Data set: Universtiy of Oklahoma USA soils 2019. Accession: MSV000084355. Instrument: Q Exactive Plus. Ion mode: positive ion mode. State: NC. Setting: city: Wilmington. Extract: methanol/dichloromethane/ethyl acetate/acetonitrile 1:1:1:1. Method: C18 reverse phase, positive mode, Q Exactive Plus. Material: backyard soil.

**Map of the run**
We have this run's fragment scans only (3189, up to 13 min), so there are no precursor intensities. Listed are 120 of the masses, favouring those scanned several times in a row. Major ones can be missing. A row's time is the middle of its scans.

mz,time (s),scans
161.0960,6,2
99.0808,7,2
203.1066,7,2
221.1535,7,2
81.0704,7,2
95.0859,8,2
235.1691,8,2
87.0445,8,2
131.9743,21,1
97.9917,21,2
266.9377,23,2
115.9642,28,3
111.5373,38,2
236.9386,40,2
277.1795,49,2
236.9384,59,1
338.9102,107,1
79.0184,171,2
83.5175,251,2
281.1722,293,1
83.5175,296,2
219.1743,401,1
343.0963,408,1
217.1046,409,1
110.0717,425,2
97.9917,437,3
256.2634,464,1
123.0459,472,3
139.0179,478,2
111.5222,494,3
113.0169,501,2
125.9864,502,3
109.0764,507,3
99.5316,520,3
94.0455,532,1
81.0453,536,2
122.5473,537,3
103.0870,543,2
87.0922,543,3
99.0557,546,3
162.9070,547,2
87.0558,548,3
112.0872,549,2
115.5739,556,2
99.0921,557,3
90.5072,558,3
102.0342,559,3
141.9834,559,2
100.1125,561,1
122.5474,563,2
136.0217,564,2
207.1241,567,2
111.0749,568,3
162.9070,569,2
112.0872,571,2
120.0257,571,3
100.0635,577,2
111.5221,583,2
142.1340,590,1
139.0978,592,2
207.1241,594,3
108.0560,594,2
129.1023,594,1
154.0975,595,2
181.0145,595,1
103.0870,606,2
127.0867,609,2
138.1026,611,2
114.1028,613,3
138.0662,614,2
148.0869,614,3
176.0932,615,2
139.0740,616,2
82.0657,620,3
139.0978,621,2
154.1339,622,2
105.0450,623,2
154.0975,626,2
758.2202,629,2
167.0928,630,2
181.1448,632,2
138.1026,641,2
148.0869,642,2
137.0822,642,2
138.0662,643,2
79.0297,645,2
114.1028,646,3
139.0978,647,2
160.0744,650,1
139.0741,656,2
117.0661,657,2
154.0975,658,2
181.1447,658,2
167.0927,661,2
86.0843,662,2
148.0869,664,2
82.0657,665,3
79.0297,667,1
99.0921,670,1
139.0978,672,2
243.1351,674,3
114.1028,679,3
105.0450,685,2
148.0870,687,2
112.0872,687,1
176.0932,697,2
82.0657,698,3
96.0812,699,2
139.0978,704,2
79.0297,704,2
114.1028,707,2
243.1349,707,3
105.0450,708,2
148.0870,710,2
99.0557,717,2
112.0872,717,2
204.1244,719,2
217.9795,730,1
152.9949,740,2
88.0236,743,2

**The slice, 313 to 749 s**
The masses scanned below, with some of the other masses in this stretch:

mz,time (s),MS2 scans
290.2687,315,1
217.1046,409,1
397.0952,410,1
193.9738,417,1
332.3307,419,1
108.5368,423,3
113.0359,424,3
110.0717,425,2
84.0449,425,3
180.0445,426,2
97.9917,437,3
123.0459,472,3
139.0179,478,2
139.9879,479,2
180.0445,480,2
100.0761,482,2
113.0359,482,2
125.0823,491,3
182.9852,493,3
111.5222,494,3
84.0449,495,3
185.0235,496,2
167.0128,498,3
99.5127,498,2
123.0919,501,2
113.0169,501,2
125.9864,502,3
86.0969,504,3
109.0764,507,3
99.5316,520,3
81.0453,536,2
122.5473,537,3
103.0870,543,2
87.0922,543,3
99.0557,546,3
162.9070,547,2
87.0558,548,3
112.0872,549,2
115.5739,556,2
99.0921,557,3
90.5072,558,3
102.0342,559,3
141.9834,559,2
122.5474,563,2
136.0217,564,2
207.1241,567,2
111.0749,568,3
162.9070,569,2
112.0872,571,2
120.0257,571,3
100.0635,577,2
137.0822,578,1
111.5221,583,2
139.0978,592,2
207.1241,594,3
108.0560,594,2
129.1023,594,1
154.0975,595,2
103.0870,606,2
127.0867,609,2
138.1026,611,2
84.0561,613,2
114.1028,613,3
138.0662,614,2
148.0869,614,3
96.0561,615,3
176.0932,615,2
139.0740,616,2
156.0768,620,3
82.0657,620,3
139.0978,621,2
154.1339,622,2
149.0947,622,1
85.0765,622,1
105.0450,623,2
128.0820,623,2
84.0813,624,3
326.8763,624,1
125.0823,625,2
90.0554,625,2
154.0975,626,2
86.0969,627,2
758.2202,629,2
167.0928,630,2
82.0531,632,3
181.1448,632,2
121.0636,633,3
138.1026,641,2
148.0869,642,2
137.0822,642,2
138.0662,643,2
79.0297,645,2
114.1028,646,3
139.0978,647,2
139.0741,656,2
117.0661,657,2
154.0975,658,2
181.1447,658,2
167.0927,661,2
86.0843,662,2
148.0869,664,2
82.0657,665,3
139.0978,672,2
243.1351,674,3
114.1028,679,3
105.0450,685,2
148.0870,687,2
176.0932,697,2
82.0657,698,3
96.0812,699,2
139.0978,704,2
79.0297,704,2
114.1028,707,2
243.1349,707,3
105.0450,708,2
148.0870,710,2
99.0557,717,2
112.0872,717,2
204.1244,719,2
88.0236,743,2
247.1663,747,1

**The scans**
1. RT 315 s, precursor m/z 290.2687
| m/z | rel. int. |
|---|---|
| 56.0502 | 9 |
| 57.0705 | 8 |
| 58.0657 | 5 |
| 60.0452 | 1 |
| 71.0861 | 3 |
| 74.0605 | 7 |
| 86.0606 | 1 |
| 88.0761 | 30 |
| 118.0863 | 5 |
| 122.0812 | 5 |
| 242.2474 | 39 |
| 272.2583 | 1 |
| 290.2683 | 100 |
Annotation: The ion is C16H36NO3+. Likely class: Organonitrogen compounds.
Fragment ions: 56.0502 = C3H6N+; 57.0705 = C4H9+; 58.0657 = C3H8N+; 71.0861 = C5H11+; 74.0605 = C3H8NO+; 88.0761 = C4H10NO+; 118.0863 = C5H12NO2+; 122.0812 = C4H12NO3+; 242.2474 = C15H32NO+ (loss of CH4O2); 290.2683 = C16H36NO3+ precursor

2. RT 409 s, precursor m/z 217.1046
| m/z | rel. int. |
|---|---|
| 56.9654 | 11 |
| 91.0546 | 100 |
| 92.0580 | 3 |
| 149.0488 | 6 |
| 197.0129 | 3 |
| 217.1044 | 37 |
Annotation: Fragments with one fitting formula: 91.0546 C7H7+. Tentative formulas, best first: C14H17S+ 0.57. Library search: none.

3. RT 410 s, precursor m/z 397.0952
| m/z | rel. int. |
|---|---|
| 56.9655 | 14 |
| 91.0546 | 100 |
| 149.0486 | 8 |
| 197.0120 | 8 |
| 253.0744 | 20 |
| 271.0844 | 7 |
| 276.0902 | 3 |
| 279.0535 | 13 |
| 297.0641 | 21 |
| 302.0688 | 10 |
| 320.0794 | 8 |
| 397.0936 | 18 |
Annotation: Tentative formulas, best first: C20H18N2O5P+ 0.64; C21H18ClN2O4+ 0.17. The first would be C20H17N2O5P as [M+H]+. If C20H18N2O5P+: assigned ions: 297.0641 C12H14N2O5P+, 279.0535 C12H12N2O4P+, 197.0120 C7H6N2O3P+, 91.0546 C7H7+. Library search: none.

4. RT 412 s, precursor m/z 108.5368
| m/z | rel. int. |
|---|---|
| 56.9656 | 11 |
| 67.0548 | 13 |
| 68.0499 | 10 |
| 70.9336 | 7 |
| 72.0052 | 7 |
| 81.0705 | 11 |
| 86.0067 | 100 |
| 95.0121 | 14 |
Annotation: No confident formula. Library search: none.

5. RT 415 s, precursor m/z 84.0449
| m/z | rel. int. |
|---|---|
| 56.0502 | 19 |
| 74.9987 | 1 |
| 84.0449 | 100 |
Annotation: Ion C4H6NO+, likely [M+H]+ of C4H5NO; structure open. A better scan would help confirm this.
Fragment ions: 56.0502 = C3H6N+ (loss of CO); 84.0449 = C4H6NO+ precursor

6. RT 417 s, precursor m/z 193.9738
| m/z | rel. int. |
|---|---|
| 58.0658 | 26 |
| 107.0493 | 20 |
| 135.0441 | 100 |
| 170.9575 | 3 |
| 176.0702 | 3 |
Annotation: No confident formula. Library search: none.

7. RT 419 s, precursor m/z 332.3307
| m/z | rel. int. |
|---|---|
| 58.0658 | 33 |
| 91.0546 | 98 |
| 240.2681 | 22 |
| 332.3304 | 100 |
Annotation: Likely Benzyl-dimethyl-tetradecylammonium, CCCCCCCCCCCCCC[N+](C)(C)Cc1ccccc1 or a close isomer (C23H42N, [M]+). Likely class: Benzene and substituted derivatives.
Fragment ions: 58.0658 = C3H8N+; 91.0546 = C7H7+; 240.2681 = C16H34N+ (loss of C7H8); 332.3304 = C23H42N+ precursor

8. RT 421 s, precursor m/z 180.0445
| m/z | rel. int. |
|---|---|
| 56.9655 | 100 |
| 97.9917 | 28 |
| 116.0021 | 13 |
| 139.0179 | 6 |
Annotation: Probably not a sample metabolite as such: calcium adduct ion, CaC6H10N3O+.

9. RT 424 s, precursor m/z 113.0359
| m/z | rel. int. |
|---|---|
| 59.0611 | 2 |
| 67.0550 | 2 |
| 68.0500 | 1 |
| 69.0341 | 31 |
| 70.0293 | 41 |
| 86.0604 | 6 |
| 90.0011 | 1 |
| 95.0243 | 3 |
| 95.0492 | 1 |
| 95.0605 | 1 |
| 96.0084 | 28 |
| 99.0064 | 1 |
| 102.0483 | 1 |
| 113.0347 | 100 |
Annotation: [M+H]+ of C4H4N2O2; best candidate, uncertain: Uracil, O=c1cc[nH]c(=O)[nH]1.
Candidates for C4H4N2O2 [M+H]+, with the chance of each: 0.52 Uracil, O=c1cc[nH]c(=O)[nH]1; 0.48 none of these
Fragment ions: 70.0293 = C3H4NO+ (loss of HNCO); 95.0243 = C4H3N2O+ (loss of H2O); 96.0084 = C4H2NO2+ (loss of NH3); 113.0347 = C4H5N2O2+ precursor

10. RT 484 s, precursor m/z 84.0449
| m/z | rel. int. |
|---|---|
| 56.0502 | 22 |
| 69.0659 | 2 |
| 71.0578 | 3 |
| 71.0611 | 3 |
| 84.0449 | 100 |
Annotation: Ion C4H6NO+, likely [M+H]+ of C4H5NO; structure open. A better scan would help confirm this.
Fragment ions: 56.0502 = C3H6N+ (loss of CO); 84.0449 = C4H6NO+ precursor

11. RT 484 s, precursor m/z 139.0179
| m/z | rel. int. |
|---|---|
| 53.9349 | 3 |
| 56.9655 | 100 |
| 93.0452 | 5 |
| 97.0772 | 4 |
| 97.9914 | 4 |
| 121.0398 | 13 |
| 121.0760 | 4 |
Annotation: Probably not a sample metabolite as such: calcium adduct ion, CaC4H7N2O+. A better scan would help confirm this.

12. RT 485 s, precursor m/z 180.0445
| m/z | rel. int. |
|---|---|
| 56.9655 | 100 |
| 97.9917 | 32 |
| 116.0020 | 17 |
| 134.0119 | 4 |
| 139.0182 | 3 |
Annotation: Probably not a sample metabolite as such: calcium adduct ion, CaC6H10N3O+.

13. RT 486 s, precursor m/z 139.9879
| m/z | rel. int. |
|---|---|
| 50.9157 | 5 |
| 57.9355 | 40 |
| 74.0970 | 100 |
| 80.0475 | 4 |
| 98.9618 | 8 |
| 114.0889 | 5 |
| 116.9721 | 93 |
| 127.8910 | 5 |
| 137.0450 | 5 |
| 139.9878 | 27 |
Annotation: Reads as inorganic or metal-containing ion. A better scan would help confirm this.

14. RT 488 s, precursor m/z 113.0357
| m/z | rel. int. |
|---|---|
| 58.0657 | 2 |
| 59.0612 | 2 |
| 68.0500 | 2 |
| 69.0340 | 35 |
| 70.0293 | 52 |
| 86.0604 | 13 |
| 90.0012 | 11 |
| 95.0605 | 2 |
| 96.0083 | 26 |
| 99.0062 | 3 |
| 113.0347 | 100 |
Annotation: [M+H]+ of C4H4N2O2; best candidate, uncertain: Uracil, O=c1cc[nH]c(=O)[nH]1.
Candidates for C4H4N2O2 [M+H]+, with the chance of each: 0.52 Uracil, O=c1cc[nH]c(=O)[nH]1; 0.48 none of these
Fragment ions: 70.0293 = C3H4NO+ (loss of HNCO); 96.0083 = C4H2NO2+ (loss of NH3); 113.0347 = C4H5N2O2+ precursor

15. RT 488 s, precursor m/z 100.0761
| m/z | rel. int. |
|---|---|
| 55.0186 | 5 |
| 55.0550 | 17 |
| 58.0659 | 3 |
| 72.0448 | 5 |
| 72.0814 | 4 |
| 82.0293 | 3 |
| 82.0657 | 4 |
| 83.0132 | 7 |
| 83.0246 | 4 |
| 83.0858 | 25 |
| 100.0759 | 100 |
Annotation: The ion is C5H10NO+.

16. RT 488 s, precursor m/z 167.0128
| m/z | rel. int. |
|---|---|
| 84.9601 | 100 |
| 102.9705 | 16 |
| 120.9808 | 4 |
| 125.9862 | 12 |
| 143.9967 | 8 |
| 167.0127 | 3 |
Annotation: Probably not a sample metabolite as such: calcium adduct ion, CaC5H7N2O2+.

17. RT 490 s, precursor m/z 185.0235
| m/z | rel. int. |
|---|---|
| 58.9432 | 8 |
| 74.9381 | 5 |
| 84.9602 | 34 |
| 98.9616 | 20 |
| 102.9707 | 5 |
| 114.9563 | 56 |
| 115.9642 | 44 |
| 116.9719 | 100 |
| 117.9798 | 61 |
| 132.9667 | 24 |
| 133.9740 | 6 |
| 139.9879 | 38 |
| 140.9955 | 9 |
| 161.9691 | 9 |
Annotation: Reads as inorganic or metal-containing ion.

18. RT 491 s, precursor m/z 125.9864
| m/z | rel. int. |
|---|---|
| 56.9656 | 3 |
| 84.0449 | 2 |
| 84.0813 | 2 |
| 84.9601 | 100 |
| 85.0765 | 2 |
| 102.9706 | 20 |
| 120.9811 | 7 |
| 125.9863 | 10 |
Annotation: Probably not a sample metabolite as such: calcium adduct ion, CaC3H4NO2+.

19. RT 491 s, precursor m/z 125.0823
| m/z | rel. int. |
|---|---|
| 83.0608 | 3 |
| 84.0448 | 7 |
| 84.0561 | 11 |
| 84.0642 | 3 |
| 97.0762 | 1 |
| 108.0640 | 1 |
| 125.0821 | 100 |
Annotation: Fragments with one fitting formula: 97.0762 C5H9N2+, 84.0448 C4H6NO+, 83.0608 C4H7N2+. No confident formula. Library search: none.

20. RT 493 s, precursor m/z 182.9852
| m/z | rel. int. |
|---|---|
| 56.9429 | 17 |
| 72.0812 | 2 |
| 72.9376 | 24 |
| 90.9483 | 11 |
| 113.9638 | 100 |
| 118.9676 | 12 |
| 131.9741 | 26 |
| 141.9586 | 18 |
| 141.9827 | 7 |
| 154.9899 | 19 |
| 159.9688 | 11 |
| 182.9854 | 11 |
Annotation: Reads as inorganic or metal-containing ion.

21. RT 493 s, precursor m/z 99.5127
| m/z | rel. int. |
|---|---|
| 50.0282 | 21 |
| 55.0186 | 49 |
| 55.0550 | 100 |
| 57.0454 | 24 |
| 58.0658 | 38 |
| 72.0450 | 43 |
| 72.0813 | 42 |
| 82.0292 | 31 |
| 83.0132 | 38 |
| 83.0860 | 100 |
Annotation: No confident formula. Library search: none.

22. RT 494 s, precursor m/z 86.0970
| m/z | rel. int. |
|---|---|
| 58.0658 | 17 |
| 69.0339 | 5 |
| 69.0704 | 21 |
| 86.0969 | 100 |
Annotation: Ion C5H12N+, likely [M+H]+ of C5H11N; structure open.
Candidates for C5H11N [M+H]+, with the chance of each: 0.41 Piperidine, C1CCNCC1; 0.10 3-methylbutan-1-imine, CC(C)CC=N; 0.04 2-methylbutan-1-imine, CCC(C)C=N; 0.45 none of these
Fragment ions: 58.0658 = C3H8N+ (loss of C2H4); 69.0704 = C5H9+ (loss of NH3); 86.0969 = C5H12N+ precursor

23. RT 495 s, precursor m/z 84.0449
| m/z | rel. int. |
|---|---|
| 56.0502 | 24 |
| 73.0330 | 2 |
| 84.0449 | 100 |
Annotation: The ion is C4H6NO+. A better scan would help confirm this.
Fragment ions: 56.0502 = C3H6N+ (loss of CO); 84.0449 = C4H6NO+ precursor

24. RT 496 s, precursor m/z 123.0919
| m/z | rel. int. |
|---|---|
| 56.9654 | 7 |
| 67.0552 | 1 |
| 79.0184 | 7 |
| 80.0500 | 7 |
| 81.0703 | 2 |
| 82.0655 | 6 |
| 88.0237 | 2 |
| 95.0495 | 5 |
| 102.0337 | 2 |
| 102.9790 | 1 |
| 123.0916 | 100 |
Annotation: The ion is C7H11N2+. A better scan would help confirm this.

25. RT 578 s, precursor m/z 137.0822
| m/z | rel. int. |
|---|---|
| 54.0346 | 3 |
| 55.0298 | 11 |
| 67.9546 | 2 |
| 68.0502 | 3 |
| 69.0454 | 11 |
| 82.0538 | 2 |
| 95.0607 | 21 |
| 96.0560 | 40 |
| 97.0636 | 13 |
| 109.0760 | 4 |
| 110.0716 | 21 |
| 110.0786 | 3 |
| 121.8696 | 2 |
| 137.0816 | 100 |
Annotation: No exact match. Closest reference: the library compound, CCc1noc(C2CN=CNC2)n1 ([M+H-H2O]+ 163.0978), shifted by -26.0157 (-C2H2). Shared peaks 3, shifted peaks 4. Ion formula C6H9N4+. The link is tentative.
Fragment ions: 54.0346 = C3H4N+ (loss of C3H5N3); 55.0298 = C2H3N2+ (loss of C4H6N2); 69.0454 = C3H5N2+ (loss of C3H4N2); 95.0607 = C5H7N2+ (loss of CH2N2); 96.0560 = C4H6N3+ (loss of C2H3N); 110.0716 = C5H8N3+ (loss of HCN); 137.0816 = C6H9N4+ precursor

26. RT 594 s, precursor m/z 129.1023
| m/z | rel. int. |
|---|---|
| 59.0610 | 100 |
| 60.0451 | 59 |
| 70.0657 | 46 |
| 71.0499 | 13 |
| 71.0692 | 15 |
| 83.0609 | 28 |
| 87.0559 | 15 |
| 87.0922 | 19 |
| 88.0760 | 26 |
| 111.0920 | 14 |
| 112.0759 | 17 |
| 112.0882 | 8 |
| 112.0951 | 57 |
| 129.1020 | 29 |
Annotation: Ion C6H13N2O+, likely [M+H]+ of C6H12N2O; structure open.
Fragment ions: 59.0610 = C2H7N2+ (loss of C4H6O); 60.0451 = C2H6NO+ (loss of C4H7N); 70.0657 = C4H8N+ (loss of C2H5NO); 71.0499 = C4H7O+ (loss of C2H6N2); 83.0609 = C4H7N2+ (loss of C2H6O); 87.0559 = C3H7N2O+ (loss of C3H6); 87.0922 = C4H11N2+ (loss of C2H2O); 88.0760 = C4H10NO+ (loss of C2H3N); 111.0920 = C6H11N2+ (loss of H2O); 112.0759 = C6H10NO+ (loss of NH3); 129.1020 = C6H13N2O+ precursor

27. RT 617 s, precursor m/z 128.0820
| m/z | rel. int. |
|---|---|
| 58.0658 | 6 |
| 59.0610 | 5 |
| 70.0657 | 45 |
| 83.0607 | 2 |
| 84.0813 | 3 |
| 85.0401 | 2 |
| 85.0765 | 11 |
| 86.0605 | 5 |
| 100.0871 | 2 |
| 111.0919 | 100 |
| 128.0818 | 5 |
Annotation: Ion formula probably C5H10N3O+. Some main peaks are unassigned, so the spectrum may be mixed.

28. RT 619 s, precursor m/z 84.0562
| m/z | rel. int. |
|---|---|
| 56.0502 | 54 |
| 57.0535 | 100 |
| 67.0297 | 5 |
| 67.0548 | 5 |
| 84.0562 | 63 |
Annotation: Fragments with one fitting formula: 67.0297 C3H3N2+, 56.0502 C3H6N+. No confident formula. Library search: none.

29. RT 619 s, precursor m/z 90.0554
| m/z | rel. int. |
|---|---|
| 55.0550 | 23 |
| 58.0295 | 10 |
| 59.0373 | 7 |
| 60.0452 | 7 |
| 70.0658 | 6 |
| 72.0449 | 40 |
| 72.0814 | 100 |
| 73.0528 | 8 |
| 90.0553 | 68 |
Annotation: Ion formula probably C3H8NO2+.

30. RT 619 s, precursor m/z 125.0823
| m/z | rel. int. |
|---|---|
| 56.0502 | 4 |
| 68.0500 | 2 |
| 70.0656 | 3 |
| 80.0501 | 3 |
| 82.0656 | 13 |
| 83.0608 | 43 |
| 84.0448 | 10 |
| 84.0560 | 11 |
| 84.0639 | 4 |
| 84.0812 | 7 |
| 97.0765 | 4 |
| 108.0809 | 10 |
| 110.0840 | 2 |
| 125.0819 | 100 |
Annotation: Fragments with one fitting formula: 108.0809 C7H10N+, 97.0765 C5H9N2+, 84.0812 C5H10N+, 84.0448 C4H6NO+, 83.0608 C4H7N2+, 82.0656 C5H8N+, 80.0501 C5H6N+, 70.0656 C4H8N+, 68.0500 C4H6N+, 56.0502 C3H6N+. Tentative formulas, best first: C5H9N4+ 0.44. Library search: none.

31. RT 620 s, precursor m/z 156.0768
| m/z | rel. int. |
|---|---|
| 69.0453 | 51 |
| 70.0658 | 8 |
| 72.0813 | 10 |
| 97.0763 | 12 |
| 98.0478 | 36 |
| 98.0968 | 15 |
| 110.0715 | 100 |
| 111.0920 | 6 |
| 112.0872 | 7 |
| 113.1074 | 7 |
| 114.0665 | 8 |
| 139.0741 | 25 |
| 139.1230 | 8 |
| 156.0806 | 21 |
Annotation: Likely histidine, NC(Cc1c[nH]cn1)C(=O)O (C6H9N3O2, [M+H]+).
Candidates for C6H9N3O2 [M+H]+, with the chance of each: 0.76 histidine, NC(Cc1c[nH]cn1)C(=O)O; 0.24 none of these
Fragment ions: 69.0453 = C3H5N2+ (loss of C3H5NO2); 70.0658 = C4H8N+ (loss of C2H2N2O2); 72.0813 = C4H10N+ (loss of C2N2O2); 97.0763 = C5H9N2+ (loss of CHNO2); 110.0715 = C5H8N3+ histidine immonium; 112.0872 = C5H10N3+ (loss of CO2); 114.0665 = C4H8N3O+ (loss of C2H2O); 139.0741 = C6H9N3O+•

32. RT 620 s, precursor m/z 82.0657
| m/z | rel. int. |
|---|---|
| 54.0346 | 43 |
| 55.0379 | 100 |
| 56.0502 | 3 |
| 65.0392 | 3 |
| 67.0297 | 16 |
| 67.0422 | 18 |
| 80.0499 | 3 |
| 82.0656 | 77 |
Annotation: Ion C5H8N+, likely [M+H]+ of C5H7N; structure open.

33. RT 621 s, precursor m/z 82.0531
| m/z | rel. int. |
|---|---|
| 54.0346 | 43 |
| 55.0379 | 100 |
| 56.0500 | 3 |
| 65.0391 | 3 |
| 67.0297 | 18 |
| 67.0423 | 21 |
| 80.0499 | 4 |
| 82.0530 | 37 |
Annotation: Fragments with one fitting formula: 67.0297 C3H3N2+, 54.0346 C3H4N+. No confident formula. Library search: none.

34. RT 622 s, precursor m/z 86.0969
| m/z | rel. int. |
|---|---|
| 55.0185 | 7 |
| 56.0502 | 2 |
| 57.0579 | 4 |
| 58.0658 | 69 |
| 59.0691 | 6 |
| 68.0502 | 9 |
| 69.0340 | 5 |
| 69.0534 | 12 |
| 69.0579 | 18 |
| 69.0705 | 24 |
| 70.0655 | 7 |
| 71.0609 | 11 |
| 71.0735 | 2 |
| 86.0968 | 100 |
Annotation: Ion C5H12N+, likely [M+H]+ of C5H11N; structure open.
Candidates for C5H11N [M+H]+, with the chance of each: 0.06 pentan-3-imine, CCC(=N)CC; 0.04 pentan-2-imine, CCCC(C)=N; 0.90 none of these
Fragment ions: 58.0658 = C3H8N+ (loss of C2H4); 69.0705 = C5H9+ (loss of NH3); 70.0655 = C4H8N+ (loss of CH4); 86.0968 = C5H12N+ precursor

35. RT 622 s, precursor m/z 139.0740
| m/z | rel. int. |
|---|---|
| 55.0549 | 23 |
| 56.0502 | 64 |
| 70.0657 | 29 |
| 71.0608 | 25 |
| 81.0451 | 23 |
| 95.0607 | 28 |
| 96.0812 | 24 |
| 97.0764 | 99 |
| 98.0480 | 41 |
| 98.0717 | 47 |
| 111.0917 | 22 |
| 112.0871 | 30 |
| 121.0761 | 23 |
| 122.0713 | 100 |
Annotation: Fragments with one fitting formula: 122.0713 C6H8N3+, 97.0764 C5H9N2+, 95.0607 C5H7N2+, 81.0451 C4H5N2+, 71.0608 C3H7N2+, 70.0657 C4H8N+, 55.0549 C4H7+. No confident formula. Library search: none.

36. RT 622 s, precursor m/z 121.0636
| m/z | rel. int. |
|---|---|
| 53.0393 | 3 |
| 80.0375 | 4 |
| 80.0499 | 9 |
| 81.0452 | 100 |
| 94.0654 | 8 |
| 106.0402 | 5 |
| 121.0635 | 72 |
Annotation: Fragments with one fitting formula: 81.0452 C4H5N2+, 80.0499 C5H6N+. No confident formula. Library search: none.

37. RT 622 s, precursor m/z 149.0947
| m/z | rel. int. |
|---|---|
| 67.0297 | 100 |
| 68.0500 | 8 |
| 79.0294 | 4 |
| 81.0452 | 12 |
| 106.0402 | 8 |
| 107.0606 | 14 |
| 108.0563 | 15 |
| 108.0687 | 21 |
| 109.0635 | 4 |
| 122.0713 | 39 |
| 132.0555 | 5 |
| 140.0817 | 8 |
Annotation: Fragments with one fitting formula: 122.0713 C6H8N3+, 107.0606 C6H7N2+, 106.0402 C5H4N3+, 81.0452 C4H5N2+. No confident formula. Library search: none.

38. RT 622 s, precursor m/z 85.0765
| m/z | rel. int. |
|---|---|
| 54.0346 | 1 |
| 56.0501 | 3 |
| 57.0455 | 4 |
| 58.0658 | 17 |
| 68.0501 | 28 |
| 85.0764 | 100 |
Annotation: Ion C4H9N2+, likely [M+H]+ of C4H8N2; structure open.
Candidates for C4H8N2 [M+H]+, with the chance of each: 0.06 4-aminobutanenitrile, N#CCCCN; 0.04 2-methylpropane-1,3-diimine, CC(C=N)C=N; 0.90 none of these
Fragment ions: 56.0501 = C3H6N+ (loss of CH3N); 57.0455 = C2H5N2+ (loss of C2H4); 58.0658 = C3H8N+ (loss of HCN); 68.0501 = C4H6N+ (loss of NH3); 85.0764 = C4H9N2+ precursor

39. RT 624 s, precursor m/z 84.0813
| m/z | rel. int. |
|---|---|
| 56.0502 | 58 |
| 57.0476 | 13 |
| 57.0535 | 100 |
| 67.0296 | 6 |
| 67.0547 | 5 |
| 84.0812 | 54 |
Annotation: Ion C5H10N+, likely [M+H]+ of C5H9N; structure open.

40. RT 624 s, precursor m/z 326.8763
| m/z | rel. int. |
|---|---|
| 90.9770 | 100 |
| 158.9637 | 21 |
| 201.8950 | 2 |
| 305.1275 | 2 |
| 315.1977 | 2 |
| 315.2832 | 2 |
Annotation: Probably not a sample metabolite as such: salt cluster ion, C2H6O6Cl2Na4K+. A better scan would help confirm this.

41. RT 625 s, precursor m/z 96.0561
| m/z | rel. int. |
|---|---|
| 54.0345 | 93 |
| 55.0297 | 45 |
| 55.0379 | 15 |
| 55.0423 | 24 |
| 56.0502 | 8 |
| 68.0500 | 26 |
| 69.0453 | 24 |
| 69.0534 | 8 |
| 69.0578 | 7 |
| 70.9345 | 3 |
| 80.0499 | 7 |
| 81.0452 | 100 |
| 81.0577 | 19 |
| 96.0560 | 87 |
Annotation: Ion formula probably C4H6N3+.
Candidates for C4H5N3 [M+H]+, with the chance of each: 0.14 2-aminopyrimidine, Nc1ncccn1; 0.86 none of these
Fragment ions: 54.0345 = C3H4N+ (loss of CH2N2); 55.0297 = C2H3N2+ (loss of C2H3N); 56.0502 = C3H6N+ (loss of CN2); 69.0453 = C3H5N2+ (loss of HCN); 96.0560 = C4H6N3+ precursor

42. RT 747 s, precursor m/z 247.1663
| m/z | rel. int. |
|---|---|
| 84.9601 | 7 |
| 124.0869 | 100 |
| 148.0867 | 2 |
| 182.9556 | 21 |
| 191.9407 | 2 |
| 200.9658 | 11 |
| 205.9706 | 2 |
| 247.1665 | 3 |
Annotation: The ion is C12H19N6+.
Fragment ions: 124.0869 = C6H10N3+; 247.1665 = C12H19N6+ precursor

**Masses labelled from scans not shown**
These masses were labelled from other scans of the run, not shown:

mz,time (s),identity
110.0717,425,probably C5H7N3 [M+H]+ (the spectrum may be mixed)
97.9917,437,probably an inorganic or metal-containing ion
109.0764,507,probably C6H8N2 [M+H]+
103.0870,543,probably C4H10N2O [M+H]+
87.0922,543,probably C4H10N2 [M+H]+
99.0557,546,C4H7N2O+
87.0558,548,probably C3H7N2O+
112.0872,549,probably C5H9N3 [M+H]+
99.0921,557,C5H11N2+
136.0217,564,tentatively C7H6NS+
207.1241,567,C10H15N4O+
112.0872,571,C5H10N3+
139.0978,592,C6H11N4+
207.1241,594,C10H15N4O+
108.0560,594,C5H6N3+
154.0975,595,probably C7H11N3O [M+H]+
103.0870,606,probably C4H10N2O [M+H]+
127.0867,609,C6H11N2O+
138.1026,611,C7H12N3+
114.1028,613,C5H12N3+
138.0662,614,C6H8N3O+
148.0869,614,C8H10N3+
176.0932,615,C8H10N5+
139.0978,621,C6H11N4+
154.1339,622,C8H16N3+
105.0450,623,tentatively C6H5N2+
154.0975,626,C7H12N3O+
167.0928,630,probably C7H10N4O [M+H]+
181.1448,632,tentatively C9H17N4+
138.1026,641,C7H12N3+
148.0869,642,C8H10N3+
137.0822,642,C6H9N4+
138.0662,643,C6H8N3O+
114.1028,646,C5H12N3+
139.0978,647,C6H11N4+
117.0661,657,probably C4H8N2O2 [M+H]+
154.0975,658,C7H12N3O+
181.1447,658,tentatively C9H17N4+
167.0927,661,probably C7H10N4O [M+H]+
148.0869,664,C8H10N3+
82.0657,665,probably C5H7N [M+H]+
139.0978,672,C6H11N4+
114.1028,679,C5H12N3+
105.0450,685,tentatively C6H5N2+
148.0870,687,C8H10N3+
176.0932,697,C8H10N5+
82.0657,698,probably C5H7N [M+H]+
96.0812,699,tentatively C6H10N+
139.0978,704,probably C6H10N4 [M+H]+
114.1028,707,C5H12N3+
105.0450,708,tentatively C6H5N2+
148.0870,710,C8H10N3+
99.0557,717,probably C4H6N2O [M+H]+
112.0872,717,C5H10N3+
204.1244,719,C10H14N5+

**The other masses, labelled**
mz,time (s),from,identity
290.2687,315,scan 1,C16H36NO3+
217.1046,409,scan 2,no label
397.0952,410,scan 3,no label
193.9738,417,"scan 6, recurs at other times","no label (perhaps background, or a peak's tail)"
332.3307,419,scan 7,"likely Benzyl-dimethyl-tetradecylammonium or an isomer, C23H42N [M]+, usually a lab contaminant"
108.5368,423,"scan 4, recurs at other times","no label (perhaps background, or a peak's tail)"
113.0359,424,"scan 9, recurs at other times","tentatively Uracil, C4H4N2O2 [M+H]+ (perhaps background, or a peak's tail)"
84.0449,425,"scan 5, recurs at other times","probably C4H5NO [M+H]+ (perhaps background, or a peak's tail)"
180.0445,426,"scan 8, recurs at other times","probably a calcium adduct ion (perhaps background, or a peak's tail)"
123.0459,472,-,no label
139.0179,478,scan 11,probably a calcium adduct ion
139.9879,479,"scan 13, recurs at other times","probably an inorganic or metal-containing ion (perhaps background, or a peak's tail)"
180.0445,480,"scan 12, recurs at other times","probably a calcium adduct ion (perhaps background, or a peak's tail)"
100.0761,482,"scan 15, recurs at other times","probably C5H10NO+ (perhaps background, or a peak's tail)"
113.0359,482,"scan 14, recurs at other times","tentatively Uracil, C4H4N2O2 [M+H]+ (perhaps background, or a peak's tail)"
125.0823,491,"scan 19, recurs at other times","no label (perhaps background, or a peak's tail)"
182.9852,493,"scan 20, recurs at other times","probably an inorganic or metal-containing ion (perhaps background, or a peak's tail)"
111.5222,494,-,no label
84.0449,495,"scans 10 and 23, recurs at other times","probably C4H5NO [M+H]+ (perhaps background, or a peak's tail)"
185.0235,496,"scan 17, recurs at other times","probably an inorganic or metal-containing ion (perhaps background, or a peak's tail)"
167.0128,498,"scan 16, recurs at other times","probably a calcium adduct ion (perhaps background, or a peak's tail)"
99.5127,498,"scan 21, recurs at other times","no label (perhaps background, or a peak's tail)"
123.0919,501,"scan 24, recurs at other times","probably C7H11N2+ (perhaps background, or a peak's tail)"
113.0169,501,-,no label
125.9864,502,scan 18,probably a calcium adduct ion
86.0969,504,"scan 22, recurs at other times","probably C5H11N [M+H]+ (perhaps background, or a peak's tail)"
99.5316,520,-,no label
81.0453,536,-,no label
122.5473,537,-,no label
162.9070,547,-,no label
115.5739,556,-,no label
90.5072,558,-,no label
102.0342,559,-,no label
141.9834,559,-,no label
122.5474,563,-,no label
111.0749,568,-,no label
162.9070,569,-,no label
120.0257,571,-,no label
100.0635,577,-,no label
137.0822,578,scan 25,C6H9N4+
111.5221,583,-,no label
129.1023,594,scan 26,probably C6H12N2O [M+H]+
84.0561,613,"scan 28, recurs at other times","no label (perhaps background, or a peak's tail)"
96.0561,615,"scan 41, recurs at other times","tentatively C4H6N3+ (perhaps background, or a peak's tail)"
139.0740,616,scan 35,no label
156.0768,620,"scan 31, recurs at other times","likely histidine, C6H9N3O2 [M+H]+ (perhaps background, or a peak's tail)"
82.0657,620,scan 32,probably C5H7N [M+H]+
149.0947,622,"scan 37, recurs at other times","no label (perhaps background, or a peak's tail)"
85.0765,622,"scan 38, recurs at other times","probably C4H8N2 [M+H]+ (perhaps background, or a peak's tail)"
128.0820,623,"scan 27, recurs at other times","tentatively C5H10N3O+ (the spectrum may be mixed) (perhaps background, or a peak's tail)"
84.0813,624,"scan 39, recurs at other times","probably C5H9N [M+H]+ (perhaps background, or a peak's tail)"
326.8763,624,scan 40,probably a salt cluster ion
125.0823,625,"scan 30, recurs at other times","no label (perhaps background, or a peak's tail)"
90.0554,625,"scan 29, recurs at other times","tentatively C3H8NO2+ (perhaps background, or a peak's tail)"
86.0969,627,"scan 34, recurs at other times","probably C5H11N [M+H]+ (perhaps background, or a peak's tail)"
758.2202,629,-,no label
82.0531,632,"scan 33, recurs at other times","no label (perhaps background, or a peak's tail)"
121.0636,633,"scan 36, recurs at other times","no label (perhaps background, or a peak's tail)"
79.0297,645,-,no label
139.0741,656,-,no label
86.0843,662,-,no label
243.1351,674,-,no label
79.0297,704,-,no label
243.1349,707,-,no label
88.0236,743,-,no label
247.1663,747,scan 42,C12H19N6+